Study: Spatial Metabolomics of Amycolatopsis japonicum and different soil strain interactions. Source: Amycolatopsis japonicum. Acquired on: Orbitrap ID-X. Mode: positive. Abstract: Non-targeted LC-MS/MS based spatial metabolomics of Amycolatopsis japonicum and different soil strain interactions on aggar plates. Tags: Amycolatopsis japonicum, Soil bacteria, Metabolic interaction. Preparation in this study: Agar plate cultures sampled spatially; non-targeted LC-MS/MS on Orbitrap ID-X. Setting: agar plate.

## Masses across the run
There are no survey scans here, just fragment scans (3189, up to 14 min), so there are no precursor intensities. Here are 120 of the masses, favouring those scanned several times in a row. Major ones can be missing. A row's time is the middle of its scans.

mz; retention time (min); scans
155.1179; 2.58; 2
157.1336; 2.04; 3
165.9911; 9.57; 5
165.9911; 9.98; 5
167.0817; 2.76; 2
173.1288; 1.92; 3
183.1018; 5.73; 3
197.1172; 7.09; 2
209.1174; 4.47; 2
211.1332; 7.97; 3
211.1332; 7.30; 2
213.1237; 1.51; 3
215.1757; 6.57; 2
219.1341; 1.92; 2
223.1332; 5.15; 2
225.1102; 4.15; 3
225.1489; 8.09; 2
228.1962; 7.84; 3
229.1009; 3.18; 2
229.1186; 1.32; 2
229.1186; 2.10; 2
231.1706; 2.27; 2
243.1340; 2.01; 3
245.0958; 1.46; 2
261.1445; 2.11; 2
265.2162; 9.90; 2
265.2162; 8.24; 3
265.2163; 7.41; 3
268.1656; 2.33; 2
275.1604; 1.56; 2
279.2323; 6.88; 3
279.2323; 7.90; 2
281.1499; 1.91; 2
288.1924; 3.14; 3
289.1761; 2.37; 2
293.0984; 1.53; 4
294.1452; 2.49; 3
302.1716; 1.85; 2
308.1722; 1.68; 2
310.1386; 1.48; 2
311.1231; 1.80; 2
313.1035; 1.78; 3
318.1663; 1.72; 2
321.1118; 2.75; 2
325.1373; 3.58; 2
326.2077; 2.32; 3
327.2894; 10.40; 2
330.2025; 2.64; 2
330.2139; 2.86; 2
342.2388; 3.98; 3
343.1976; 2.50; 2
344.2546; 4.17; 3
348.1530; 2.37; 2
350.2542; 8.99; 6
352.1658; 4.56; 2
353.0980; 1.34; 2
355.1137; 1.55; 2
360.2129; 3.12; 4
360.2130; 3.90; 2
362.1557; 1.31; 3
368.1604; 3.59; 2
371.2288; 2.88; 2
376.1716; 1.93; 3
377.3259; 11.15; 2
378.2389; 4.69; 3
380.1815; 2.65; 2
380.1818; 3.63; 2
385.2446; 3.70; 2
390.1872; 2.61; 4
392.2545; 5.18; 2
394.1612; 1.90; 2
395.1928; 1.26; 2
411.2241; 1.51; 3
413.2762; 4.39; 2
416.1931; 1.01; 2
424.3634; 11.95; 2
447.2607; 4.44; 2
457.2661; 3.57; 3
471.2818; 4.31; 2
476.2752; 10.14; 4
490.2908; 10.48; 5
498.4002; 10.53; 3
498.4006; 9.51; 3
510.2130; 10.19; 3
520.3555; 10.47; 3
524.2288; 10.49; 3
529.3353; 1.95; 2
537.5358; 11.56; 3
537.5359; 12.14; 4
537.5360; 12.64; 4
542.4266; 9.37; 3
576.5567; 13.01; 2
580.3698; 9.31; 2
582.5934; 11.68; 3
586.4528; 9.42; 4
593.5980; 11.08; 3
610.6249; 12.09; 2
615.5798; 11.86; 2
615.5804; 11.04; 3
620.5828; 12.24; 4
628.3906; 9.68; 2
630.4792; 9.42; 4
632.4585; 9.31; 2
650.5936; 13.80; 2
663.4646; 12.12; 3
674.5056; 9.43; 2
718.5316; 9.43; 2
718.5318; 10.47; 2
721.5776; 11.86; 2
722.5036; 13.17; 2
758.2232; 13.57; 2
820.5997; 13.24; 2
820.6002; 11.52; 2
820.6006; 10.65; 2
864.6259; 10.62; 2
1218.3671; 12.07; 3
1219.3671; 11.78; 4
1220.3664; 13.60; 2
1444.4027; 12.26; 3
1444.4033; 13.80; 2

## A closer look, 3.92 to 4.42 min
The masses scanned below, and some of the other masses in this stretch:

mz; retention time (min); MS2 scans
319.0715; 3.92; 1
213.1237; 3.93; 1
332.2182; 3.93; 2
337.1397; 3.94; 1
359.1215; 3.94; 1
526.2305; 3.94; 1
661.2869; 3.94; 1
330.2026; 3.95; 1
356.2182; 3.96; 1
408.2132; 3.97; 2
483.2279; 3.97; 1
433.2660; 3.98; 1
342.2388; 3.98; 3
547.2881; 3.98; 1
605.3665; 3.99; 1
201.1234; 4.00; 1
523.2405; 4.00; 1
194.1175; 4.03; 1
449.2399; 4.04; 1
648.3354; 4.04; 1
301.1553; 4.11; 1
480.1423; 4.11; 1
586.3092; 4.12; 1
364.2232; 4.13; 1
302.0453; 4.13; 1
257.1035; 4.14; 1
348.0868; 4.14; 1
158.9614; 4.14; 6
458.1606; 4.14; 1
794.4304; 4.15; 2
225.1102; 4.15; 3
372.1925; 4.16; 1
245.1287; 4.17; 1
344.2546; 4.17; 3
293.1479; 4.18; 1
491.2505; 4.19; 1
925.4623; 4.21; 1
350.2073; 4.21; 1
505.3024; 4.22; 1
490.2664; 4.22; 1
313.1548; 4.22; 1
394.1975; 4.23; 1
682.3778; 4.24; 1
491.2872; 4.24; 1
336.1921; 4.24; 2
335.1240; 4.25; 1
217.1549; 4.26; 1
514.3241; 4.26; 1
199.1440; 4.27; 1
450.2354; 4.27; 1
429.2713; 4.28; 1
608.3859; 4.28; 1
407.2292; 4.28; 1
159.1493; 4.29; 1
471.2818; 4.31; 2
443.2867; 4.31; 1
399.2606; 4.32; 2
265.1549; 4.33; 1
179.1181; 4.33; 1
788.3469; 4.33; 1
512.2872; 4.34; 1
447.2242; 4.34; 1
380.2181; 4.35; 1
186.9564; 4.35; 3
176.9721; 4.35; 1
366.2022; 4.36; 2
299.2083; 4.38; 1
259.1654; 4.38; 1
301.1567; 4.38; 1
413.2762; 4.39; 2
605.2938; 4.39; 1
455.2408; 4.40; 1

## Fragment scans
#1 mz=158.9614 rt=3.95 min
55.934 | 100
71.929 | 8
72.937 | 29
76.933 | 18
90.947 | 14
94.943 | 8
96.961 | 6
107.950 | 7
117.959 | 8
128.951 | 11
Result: Likely salt cluster ion.

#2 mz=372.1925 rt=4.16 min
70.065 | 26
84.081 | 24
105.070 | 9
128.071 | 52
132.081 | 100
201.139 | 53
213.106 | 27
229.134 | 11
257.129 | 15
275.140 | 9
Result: C20H26N3O4+; most likely C20H25N3O4 as [M+H]+. No structure assigned. Class: Carboxylic acids and derivatives.
Peak formulas, by exact mass:
70.065 C4H8N+
84.081 C5H10N+
105.070 C8H9+
128.071 C6H10NO2+
132.081 C9H10N+
201.139 C13H17N2+
229.134 C14H17N2O+
257.129 C15H17N2O2+

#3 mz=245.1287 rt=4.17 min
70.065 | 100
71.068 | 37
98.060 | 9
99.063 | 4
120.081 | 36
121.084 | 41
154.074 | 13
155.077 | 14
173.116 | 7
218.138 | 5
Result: Likely cyclo(L-Phe-D-Pro), O=C1NC(Cc2ccccc2)C(=O)N2CCCC12 or a close isomer (C14H16N2O2, [M+H]+). Class: Carboxylic acids and derivatives.
Peak formulas, by exact mass:
70.065 C4H8N+
98.060 C5H8NO+
120.081 C8H10N+
154.074 C7H10N2O2+•

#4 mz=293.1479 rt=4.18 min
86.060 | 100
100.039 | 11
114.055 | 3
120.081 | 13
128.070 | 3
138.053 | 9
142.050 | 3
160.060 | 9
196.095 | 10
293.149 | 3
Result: C13H22N2NaO4+; most likely C13H22N2O4 as [M+Na]+. No structure assigned. Class: Carboxylic acids and derivatives. A better scan would help confirm this.
Peak formulas, by exact mass:
86.060 C4H8NO+
100.039 C4H6NO2+
120.081 C8H10N+
138.053 C5H9NNaO2+
160.060 C6H10NO4+
196.095 C8H15NNaO3+
293.149 precursor

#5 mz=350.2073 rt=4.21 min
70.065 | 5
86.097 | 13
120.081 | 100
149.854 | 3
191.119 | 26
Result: C18H28N3O4+; most likely C18H27N3O4 as [M+H]+. No structure assigned.
Peak formulas, by exact mass:
70.065 C4H8N+
86.097 C5H12N+
120.081 C8H10N+

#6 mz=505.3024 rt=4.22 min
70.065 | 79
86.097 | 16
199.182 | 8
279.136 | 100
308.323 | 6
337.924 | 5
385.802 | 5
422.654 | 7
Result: Ion formula probably C26H41N4O6+. A better scan would help confirm this.

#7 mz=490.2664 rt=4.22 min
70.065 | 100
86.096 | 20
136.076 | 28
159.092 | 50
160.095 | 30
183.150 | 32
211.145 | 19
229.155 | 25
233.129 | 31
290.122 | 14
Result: Ion formula probably C24H36N5O6+. The call may need more than this one scan.
Ranked candidates for C24H35N5O6 [M+H]+:
CC(C)C(NC(=O)C1CCCN1C(=O)C(Cc1ccccc1)NC(=O)C(N)CCC(N)=O)C(=O)O (in silico), p=0.16
not listed, p=0.84
Peak formulas, by exact mass:
70.065 C4H8N+
86.096 C5H12N+
136.076 C8H10NO+
159.092 C10H11N2+
183.150 C10H19N2O+
229.155 C11H21N2O3+
290.122 C10H18N4O6+•

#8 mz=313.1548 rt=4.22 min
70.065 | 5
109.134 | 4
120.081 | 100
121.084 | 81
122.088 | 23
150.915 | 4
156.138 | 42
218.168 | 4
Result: Likely Phe-Phe, NC(Cc1ccccc1)C(=O)NC(Cc1ccccc1)C(=O)O or a close isomer (C18H20N2O3, [M+H]+).

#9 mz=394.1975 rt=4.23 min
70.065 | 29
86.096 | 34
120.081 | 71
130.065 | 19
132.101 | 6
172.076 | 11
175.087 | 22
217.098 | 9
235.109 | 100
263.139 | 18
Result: C19H28N3O6+; most likely C19H27N3O6 as [M+H]+. No structure assigned. Class: Polypeptides.
Peak formulas, by exact mass:
70.065 C4H8N+
86.096 C5H12N+
120.081 C8H10N+
130.065 C9H8N+
132.101 C6H14NO2+
172.076 C11H10NO+
175.087 C10H11N2O+
235.109 C12H15N2O3+
263.139 C14H19N2O3+

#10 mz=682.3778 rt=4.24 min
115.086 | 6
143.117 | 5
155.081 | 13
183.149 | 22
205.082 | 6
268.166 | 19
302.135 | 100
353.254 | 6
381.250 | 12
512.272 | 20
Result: Low-mass fragments fit 155.081 C7H11N2O2+, 143.117 C7H15N2O+, 115.086 C5H11N2O+.

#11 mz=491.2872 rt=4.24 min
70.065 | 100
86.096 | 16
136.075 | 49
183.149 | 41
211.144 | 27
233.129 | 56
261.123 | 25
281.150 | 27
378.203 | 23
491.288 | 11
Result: C25H39N4O6+; most likely C25H38N4O6 as [M+H]+. No structure assigned. Class: Polypeptides.
Ranked candidates for C25H38N4O6 [M+H]+:
CCC(C)C(N)C(=O)N1CCCC1C(=O)NC(Cc1ccc(O)cc1)C(=O)NC(C(=O)O)C(C)C (in silico), p=0.22
not listed, p=0.78
Peak formulas, by exact mass:
70.065 C4H8N+
86.096 C5H12N+
136.075 C8H10NO+
183.149 C10H19N2O+
211.144 C11H19N2O2+
233.129 C13H17N2O2+
261.123 C14H17N2O3+
281.150 C14H21N2O4+
491.288 precursor

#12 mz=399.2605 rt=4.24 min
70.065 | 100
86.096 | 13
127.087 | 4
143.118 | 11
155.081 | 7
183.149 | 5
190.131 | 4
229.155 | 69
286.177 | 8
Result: [M+H]+ of C19H34N4O5; a weak lead is CCC(C)C(NC(=O)C1CCCN1C(=O)C(NC(=O)C(C)N)C(C)C)C(=O)O or something close to it.
Ranked candidates for C19H34N4O5 [M+H]+:
CCC(C)C(NC(=O)C1CCCN1C(=O)C(NC(=O)C(C)N)C(C)C)C(=O)O, p=0.36
CC(C)CC(NC(=O)C1CCCN1C(=O)C(NC(=O)C(C)N)C(C)C)C(=O)O (in silico), p=0.03
not listed, p=0.61
Peak formulas, by exact mass:
70.065 C4H8N+
86.096 C5H12N+
143.118 C7H15N2O+
155.081 C7H11N2O2+
183.149 C10H19N2O+
229.155 C11H21N2O3+
286.177 C13H24N3O4+

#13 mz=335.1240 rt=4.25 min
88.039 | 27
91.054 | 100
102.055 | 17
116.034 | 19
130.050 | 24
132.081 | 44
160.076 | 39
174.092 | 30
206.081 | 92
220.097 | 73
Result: C16H19N2O6+; most likely C16H18N2O6 as [M+H]+. No structure assigned.
Peak formulas, by exact mass:
88.039 C3H6NO2+
91.054 C7H7+
102.055 C4H8NO2+
116.034 C4H6NO3+
130.050 C5H8NO3+
132.081 C9H10N+
160.076 C10H10NO+
174.092 C11H12NO+
206.081 C11H12NO3+
220.097 C12H14NO3+

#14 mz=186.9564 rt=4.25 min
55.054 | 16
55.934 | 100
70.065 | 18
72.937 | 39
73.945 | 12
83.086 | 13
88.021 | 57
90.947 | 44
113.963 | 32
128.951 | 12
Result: Likely inorganic or metal-containing ion.

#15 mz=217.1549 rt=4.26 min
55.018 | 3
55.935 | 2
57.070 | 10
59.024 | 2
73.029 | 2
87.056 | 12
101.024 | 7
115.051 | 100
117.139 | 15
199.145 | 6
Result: C10H21N2O3+; most likely C10H20N2O3 as [M+H]+. No structure assigned. Class: Fatty Acyls.
Peak formulas, by exact mass:
57.070 C4H9+
87.056 C3H7N2O+
101.024 C4H5O3+
115.051 C4H7N2O2+
117.139 C6H17N2+

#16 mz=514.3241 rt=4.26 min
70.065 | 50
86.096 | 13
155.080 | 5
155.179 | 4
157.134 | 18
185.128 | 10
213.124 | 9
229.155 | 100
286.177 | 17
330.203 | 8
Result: C24H44N5O7+; most likely C24H43N5O7 as [M+H]+. No structure assigned. Class: Polypeptides.
Peak formulas, by exact mass:
70.065 C4H8N+
86.096 C5H12N+
157.134 C8H17N2O+
185.128 C9H17N2O2+
229.155 C11H21N2O3+

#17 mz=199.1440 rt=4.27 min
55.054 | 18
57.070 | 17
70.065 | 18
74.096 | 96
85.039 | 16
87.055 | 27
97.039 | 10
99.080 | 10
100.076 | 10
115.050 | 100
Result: Appears at about the same time as scan 15, and the two masses fit one molecule, C10H20N2O3, as [M+H]+ there and [M+H-H2O]+ here. That would make the ion C10H19N2O2+.
Peak formulas, by exact mass:
55.054 C4H7+
57.070 C4H9+
70.065 C4H8N+
74.096 C4H12N+
85.039 C3H5N2O+
87.055 C3H7N2O+
97.039 C4H5N2O+
99.080 C6H11O+
100.076 C5H10NO+
115.050 C4H7N2O2+

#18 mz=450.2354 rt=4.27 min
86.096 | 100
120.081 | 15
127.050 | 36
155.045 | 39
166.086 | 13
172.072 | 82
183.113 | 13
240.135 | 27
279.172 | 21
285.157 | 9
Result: C21H32N5O6+; most likely C21H31N5O6 as [M+H]+. No structure assigned. Class: Polypeptides.
Ranked candidates for C21H31N5O6 [M+H]+:
CC(C)CC(NC(=O)C(CC(N)=O)NC(=O)CN)C(=O)NC(Cc1ccccc1)C(=O)O (in silico), p=0.13
CCC(C)C(NC(=O)C(CC(N)=O)NC(=O)CN)C(=O)NC(Cc1ccccc1)C(=O)O (in silico), p=0.05
not listed, p=0.82
Peak formulas, by exact mass:
86.096 C5H12N+
120.081 C8H10N+
127.050 C5H7N2O2+
155.045 C6H7N2O3+
166.086 C9H12NO2+
172.072 C6H10N3O3+
183.113 C9H15N2O2+
240.135 C11H18N3O3+

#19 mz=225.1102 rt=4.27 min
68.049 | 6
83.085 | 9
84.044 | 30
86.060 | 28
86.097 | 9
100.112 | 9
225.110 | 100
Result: Low-mass fragments fit 86.097 C5H12N+, 86.060 C4H8NO+, 83.085 C6H11+, 68.049 C4H6N+. Often a marker: 86.097 (leucine or isoleucine immonium); isomers are possible.

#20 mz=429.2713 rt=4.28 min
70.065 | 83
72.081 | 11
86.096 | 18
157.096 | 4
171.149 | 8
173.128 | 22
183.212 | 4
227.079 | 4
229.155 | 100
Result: C20H37N4O6+; most likely C20H36N4O6 as [M+H]+. No structure assigned.
Ranked candidates for C20H36N4O6 [M+H]+:
CCC(C)C(NC(=O)C1CCCN1C(=O)C(NC(=O)C(N)C(C)O)C(C)C)C(=O)O (in silico), p=0.09
CC(C)CC(NC(=O)C1CCCN1C(=O)C(NC(=O)C(N)C(C)O)C(C)C)C(=O)O (in silico), p=0.03
not listed, p=0.88
Peak formulas, by exact mass:
70.065 C4H8N+
72.081 C4H10N+
86.096 C5H12N+
157.096 C7H13N2O2+
171.149 C9H19N2O+
173.128 C8H17N2O2+
229.155 C11H21N2O3+

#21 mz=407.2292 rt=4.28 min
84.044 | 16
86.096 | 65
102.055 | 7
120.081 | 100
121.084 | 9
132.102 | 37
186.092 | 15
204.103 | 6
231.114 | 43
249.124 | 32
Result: [M+H]+ of C20H30N4O5; a weak lead is Gln-Leu-Phe, CC(C)CC(NC(=O)C(N)CCC(N)=O)C(=O)NC(Cc1ccccc1)C(=O)O or something close to it. Class: Polypeptides.
Peak formulas, by exact mass:
84.044 C4H6NO+
86.096 C5H12N+
102.055 C4H8NO2+
120.081 C8H10N+
132.102 C6H14NO2+
186.092 C12H12NO+

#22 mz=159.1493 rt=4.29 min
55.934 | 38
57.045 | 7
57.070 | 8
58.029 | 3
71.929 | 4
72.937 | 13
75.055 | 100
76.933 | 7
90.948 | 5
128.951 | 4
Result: C8H19N2O+; most likely C8H18N2O as [M+H]+. No structure assigned.
Peak formulas, by exact mass:
57.045 C2H5N2+
57.070 C4H9+
75.055 C2H7N2O+

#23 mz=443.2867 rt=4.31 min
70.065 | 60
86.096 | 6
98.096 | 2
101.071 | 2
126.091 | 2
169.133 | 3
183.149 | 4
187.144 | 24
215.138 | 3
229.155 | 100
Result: C21H39N4O6+; most likely C21H38N4O6 as [M+H]+. No structure assigned.
Peak formulas, by exact mass:
70.065 C4H8N+
86.096 C5H12N+
187.144 C9H19N2O2+
229.155 C11H21N2O3+

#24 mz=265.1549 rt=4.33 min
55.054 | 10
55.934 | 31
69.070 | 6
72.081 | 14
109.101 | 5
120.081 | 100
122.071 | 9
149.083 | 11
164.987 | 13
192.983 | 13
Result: [M+H]+ of C14H20N2O3; a weak lead is Phenylalanylvaline, CC(C)C(NC(=O)C(N)Cc1ccccc1)C(=O)O or something close to it. Class: Carboxylic acids and derivatives.
Ranked candidates for C14H20N2O3 [M+H]+:
Phenylalanylvaline, CC(C)C(NC(=O)C(N)Cc1ccccc1)C(=O)O, p=0.20
Valylphenylalanine, CC(C)C(N)C(=O)NC(Cc1ccccc1)C(=O)O, p=0.04
not listed, p=0.76
Peak formulas, by exact mass:
55.054 C4H7+
69.070 C5H9+
72.081 C4H10N+
109.101 C8H13+
120.081 C8H10N+
149.083 C9H11NO+•

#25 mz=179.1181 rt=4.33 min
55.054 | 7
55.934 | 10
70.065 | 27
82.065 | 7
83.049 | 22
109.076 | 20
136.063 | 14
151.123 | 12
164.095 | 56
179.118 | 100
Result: Composition C10H15N2O+; not identified further.
Peak formulas, by exact mass:
55.054 C4H7+
70.065 C4H8N+
82.065 C5H8N+
83.049 C5H7O+
109.076 C6H9N2+
136.063 C7H8N2O+•
151.123 C9H15N2+
164.095 C9H12N2O+•
179.118 precursor

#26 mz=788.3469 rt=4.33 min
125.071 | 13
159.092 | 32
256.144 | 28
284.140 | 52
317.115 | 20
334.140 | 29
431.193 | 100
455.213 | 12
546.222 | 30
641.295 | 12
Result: Low-mass fragments fit 159.092 C10H11N2+, 125.071 C6H9N2O+. Often a marker: 159.092 (tryptophan immonium); isomers are possible.

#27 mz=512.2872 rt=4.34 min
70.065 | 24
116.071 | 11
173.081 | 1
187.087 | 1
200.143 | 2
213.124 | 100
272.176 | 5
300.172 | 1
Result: Composition C27H38N5O5+; not identified further. Class: Polypeptides.
Peak formulas, by exact mass:
70.065 C4H8N+
116.071 C5H10NO2+
213.124 C10H17N2O3+
272.176 C16H22N3O+

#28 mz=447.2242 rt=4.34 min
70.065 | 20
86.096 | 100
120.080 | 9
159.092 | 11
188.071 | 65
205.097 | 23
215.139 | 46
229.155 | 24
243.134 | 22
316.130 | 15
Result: C22H30N4O6, seen as [M+H]+. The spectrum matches Neogen, CCC(C)C(N)C(=O)NC(CCC(=O)O)C(=O)NC(Cc1c[nH]c2ccccc12)C(=O)O (MSI level 2). Isomers are not excluded.
Peak formulas, by exact mass:
86.096 C5H12N+
159.092 C10H11N2+
188.071 C11H10NO2+
205.097 C11H13N2O2+
215.139 C10H19N2O3+
243.134 C11H19N2O4+

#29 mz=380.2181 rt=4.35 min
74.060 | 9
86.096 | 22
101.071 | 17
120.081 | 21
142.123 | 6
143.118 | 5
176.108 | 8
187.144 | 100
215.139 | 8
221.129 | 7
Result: C19H30N3O5+; most likely C19H29N3O5 as [M+H]+. No structure assigned. Class: Polypeptides.
Ranked candidates for C19H29N3O5 [M+H]+:
Thr-Ile-Phe, CCC(C)C(NC(=O)C(N)C(C)O)C(=O)NC(Cc1ccccc1)C(=O)O, p=0.44
Thr-Leu-Phe, CC(C)CC(NC(=O)C(N)C(C)O)C(=O)NC(Cc1ccccc1)C(=O)O, p=0.07
not listed, p=0.49
Peak formulas, by exact mass:
74.060 C3H8NO+
86.096 C5H12N+
101.071 C4H9N2O+
120.081 C8H10N+
142.123 C8H16NO+
143.118 C7H15N2O+
176.108 C11H14NO+
187.144 C9H19N2O2+
215.139 C10H19N2O3+
221.129 C12H17N2O2+

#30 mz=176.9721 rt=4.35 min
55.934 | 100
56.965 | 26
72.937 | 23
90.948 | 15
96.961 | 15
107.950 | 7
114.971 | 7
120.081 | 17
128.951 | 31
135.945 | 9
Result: Likely inorganic or metal-containing ion.

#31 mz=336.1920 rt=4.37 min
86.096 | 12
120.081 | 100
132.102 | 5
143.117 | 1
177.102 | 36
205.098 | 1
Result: C17H26N3O4+; most likely C17H25N3O4 as [M+H]+. No structure assigned.
Ranked candidates for C17H25N3O4 [M+H]+:
Gly-Phe-Leu, CC(C)CC(NC(=O)C(Cc1ccccc1)NC(=O)CN)C(=O)O, p=0.20
Gly-Phe-Ile, CCC(C)C(NC(=O)C(Cc1ccccc1)NC(=O)CN)C(=O)O, p=0.06
Phe-Gly-Leu, CC(C)CC(NC(=O)CNC(=O)C(N)Cc1ccccc1)C(=O)O, p=0.03
not listed, p=0.71
Peak formulas, by exact mass:
86.096 C5H12N+
120.081 C8H10N+
132.102 C6H14NO2+
177.102 C10H13N2O+

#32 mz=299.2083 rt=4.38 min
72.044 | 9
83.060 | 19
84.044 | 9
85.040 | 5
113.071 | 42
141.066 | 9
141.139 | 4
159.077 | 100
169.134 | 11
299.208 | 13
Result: Ion formula probably C14H27N4O3+.
Peak formulas, by exact mass:
72.044 C3H6NO+
83.060 C4H7N2+
84.044 C4H6NO+
85.040 C3H5N2O+
113.071 C5H9N2O+
141.066 C6H9N2O2+
159.077 C6H11N2O3+
169.134 C9H17N2O+
299.208 precursor

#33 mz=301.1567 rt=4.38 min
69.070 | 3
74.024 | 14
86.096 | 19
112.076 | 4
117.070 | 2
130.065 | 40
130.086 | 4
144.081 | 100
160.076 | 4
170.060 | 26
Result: Low-mass fragments fit 86.096 C5H12N+, 74.024 C2H4NO2+. Often a marker: 86.096 (leucine or isoleucine immonium); isomers are possible.

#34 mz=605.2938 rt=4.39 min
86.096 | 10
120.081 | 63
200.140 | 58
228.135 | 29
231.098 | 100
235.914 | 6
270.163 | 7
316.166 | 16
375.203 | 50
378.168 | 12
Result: Ion formula probably C28H41N6O9+.
Ranked candidates for C28H40N6O9 [M+H]+:
CC(C)CC(NC(=O)C(N)CC(N)=O)C(=O)NC(Cc1ccccc1)C(=O)NC(CC(=O)N1CCCC1C(=O)O)C(=O)O (in silico), p=0.09
CC(C)CC(NC(=O)C(CC(N)=O)NC(=O)C(N)Cc1ccccc1)C(=O)N1CCCC1C(=O)NC(CC(=O)O)C(=O)O (in silico), p=0.03
not listed, p=0.88
Peak formulas, by exact mass:
86.096 C5H12N+
120.081 C8H10N+
200.140 C9H18N3O2+
228.135 C10H18N3O3+
316.166 C17H22N3O3+

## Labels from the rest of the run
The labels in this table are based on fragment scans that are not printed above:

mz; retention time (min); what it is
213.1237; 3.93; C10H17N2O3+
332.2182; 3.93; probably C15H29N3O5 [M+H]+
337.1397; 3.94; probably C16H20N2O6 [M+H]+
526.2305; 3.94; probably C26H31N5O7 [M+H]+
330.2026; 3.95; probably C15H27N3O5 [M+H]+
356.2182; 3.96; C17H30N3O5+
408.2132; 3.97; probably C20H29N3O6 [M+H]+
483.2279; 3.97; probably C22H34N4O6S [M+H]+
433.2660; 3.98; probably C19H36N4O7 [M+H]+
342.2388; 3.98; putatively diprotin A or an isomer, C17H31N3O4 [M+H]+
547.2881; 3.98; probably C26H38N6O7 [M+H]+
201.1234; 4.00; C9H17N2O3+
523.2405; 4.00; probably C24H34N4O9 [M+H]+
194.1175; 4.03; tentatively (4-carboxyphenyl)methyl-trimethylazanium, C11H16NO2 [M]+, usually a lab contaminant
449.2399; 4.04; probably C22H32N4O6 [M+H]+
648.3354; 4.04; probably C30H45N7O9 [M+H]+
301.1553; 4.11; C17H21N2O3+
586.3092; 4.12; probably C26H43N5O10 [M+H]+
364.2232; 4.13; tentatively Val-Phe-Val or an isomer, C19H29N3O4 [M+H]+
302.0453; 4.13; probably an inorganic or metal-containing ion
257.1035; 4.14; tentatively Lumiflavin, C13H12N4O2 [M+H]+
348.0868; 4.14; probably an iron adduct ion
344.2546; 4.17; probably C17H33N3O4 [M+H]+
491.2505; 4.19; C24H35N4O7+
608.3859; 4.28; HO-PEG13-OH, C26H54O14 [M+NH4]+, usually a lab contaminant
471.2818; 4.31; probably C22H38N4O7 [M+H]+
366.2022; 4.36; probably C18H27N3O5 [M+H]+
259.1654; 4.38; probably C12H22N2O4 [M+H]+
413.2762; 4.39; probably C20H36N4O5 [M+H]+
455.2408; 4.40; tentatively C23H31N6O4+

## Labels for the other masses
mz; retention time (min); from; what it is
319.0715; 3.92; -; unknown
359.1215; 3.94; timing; probably [M+Na]+ of the molecule that gives 337.1397 (C16H20N2O6)
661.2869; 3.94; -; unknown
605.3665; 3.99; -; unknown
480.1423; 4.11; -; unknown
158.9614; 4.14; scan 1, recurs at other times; probably a salt cluster ion (perhaps background, or a peak's tail)
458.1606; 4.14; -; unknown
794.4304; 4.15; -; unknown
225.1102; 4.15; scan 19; unknown
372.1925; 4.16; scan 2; probably C20H25N3O4 [M+H]+
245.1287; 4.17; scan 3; likely cyclo(L-Phe-D-Pro) or an isomer, C14H16N2O2 [M+H]+
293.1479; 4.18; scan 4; probably C13H22N2O4 [M+Na]+
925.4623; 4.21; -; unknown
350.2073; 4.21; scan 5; probably C18H27N3O4 [M+H]+
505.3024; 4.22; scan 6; tentatively C26H41N4O6+
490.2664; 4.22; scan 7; tentatively C24H36N5O6+
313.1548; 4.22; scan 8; likely Phe-Phe or an isomer, C18H20N2O3 [M+H]+
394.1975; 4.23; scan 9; probably C19H27N3O6 [M+H]+
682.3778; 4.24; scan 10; unknown
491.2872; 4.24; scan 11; probably C25H38N4O6 [M+H]+
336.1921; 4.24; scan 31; probably C17H25N3O4 [M+H]+
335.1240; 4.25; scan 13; probably C16H18N2O6 [M+H]+
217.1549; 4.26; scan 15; probably C10H20N2O3 [M+H]+
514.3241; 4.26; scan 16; probably C24H43N5O7 [M+H]+
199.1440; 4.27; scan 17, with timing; probably [M+H-H2O]+ of the molecule that gives 217.1549 (C10H20N2O3)
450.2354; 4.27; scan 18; probably C21H31N5O6 [M+H]+
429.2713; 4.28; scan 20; probably C20H36N4O6 [M+H]+
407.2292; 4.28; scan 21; tentatively Gln-Leu-Phe or an isomer, C20H30N4O5 [M+H]+
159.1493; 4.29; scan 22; probably C8H18N2O [M+H]+
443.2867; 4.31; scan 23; probably C21H38N4O6 [M+H]+
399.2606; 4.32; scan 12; tentatively CCC(C)C(NC(=O)C1CCCN1C(=O)C(NC(=O)C(C)N)C(C)C)C(=O)O or an isomer, C19H34N4O5 [M+H]+
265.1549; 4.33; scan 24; tentatively Phenylalanylvaline or an isomer, C14H20N2O3 [M+H]+
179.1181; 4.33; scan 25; C10H15N2O+
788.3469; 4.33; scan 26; unknown
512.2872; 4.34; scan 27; C27H38N5O5+
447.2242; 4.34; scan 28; putatively Neogen or an isomer, C22H30N4O6 [M+H]+
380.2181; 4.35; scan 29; probably C19H29N3O5 [M+H]+
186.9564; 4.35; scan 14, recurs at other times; probably an inorganic or metal-containing ion (perhaps background, or a peak's tail)
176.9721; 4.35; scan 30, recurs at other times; probably an inorganic or metal-containing ion (perhaps background, or a peak's tail)
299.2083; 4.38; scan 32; tentatively C14H27N4O3+
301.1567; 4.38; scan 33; unknown
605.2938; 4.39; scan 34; tentatively C28H41N6O9+

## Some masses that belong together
- At 3.94 min, 2 masses probably come from one molecule, C16H20N2O6: 337.1397 [M+H]+ and 359.1215 [M+Na]+.
- At 4.26 min, 2 masses probably come from one molecule, C10H20N2O3: 217.1549 [M+H]+ and 199.1440 [M+H-H2O]+.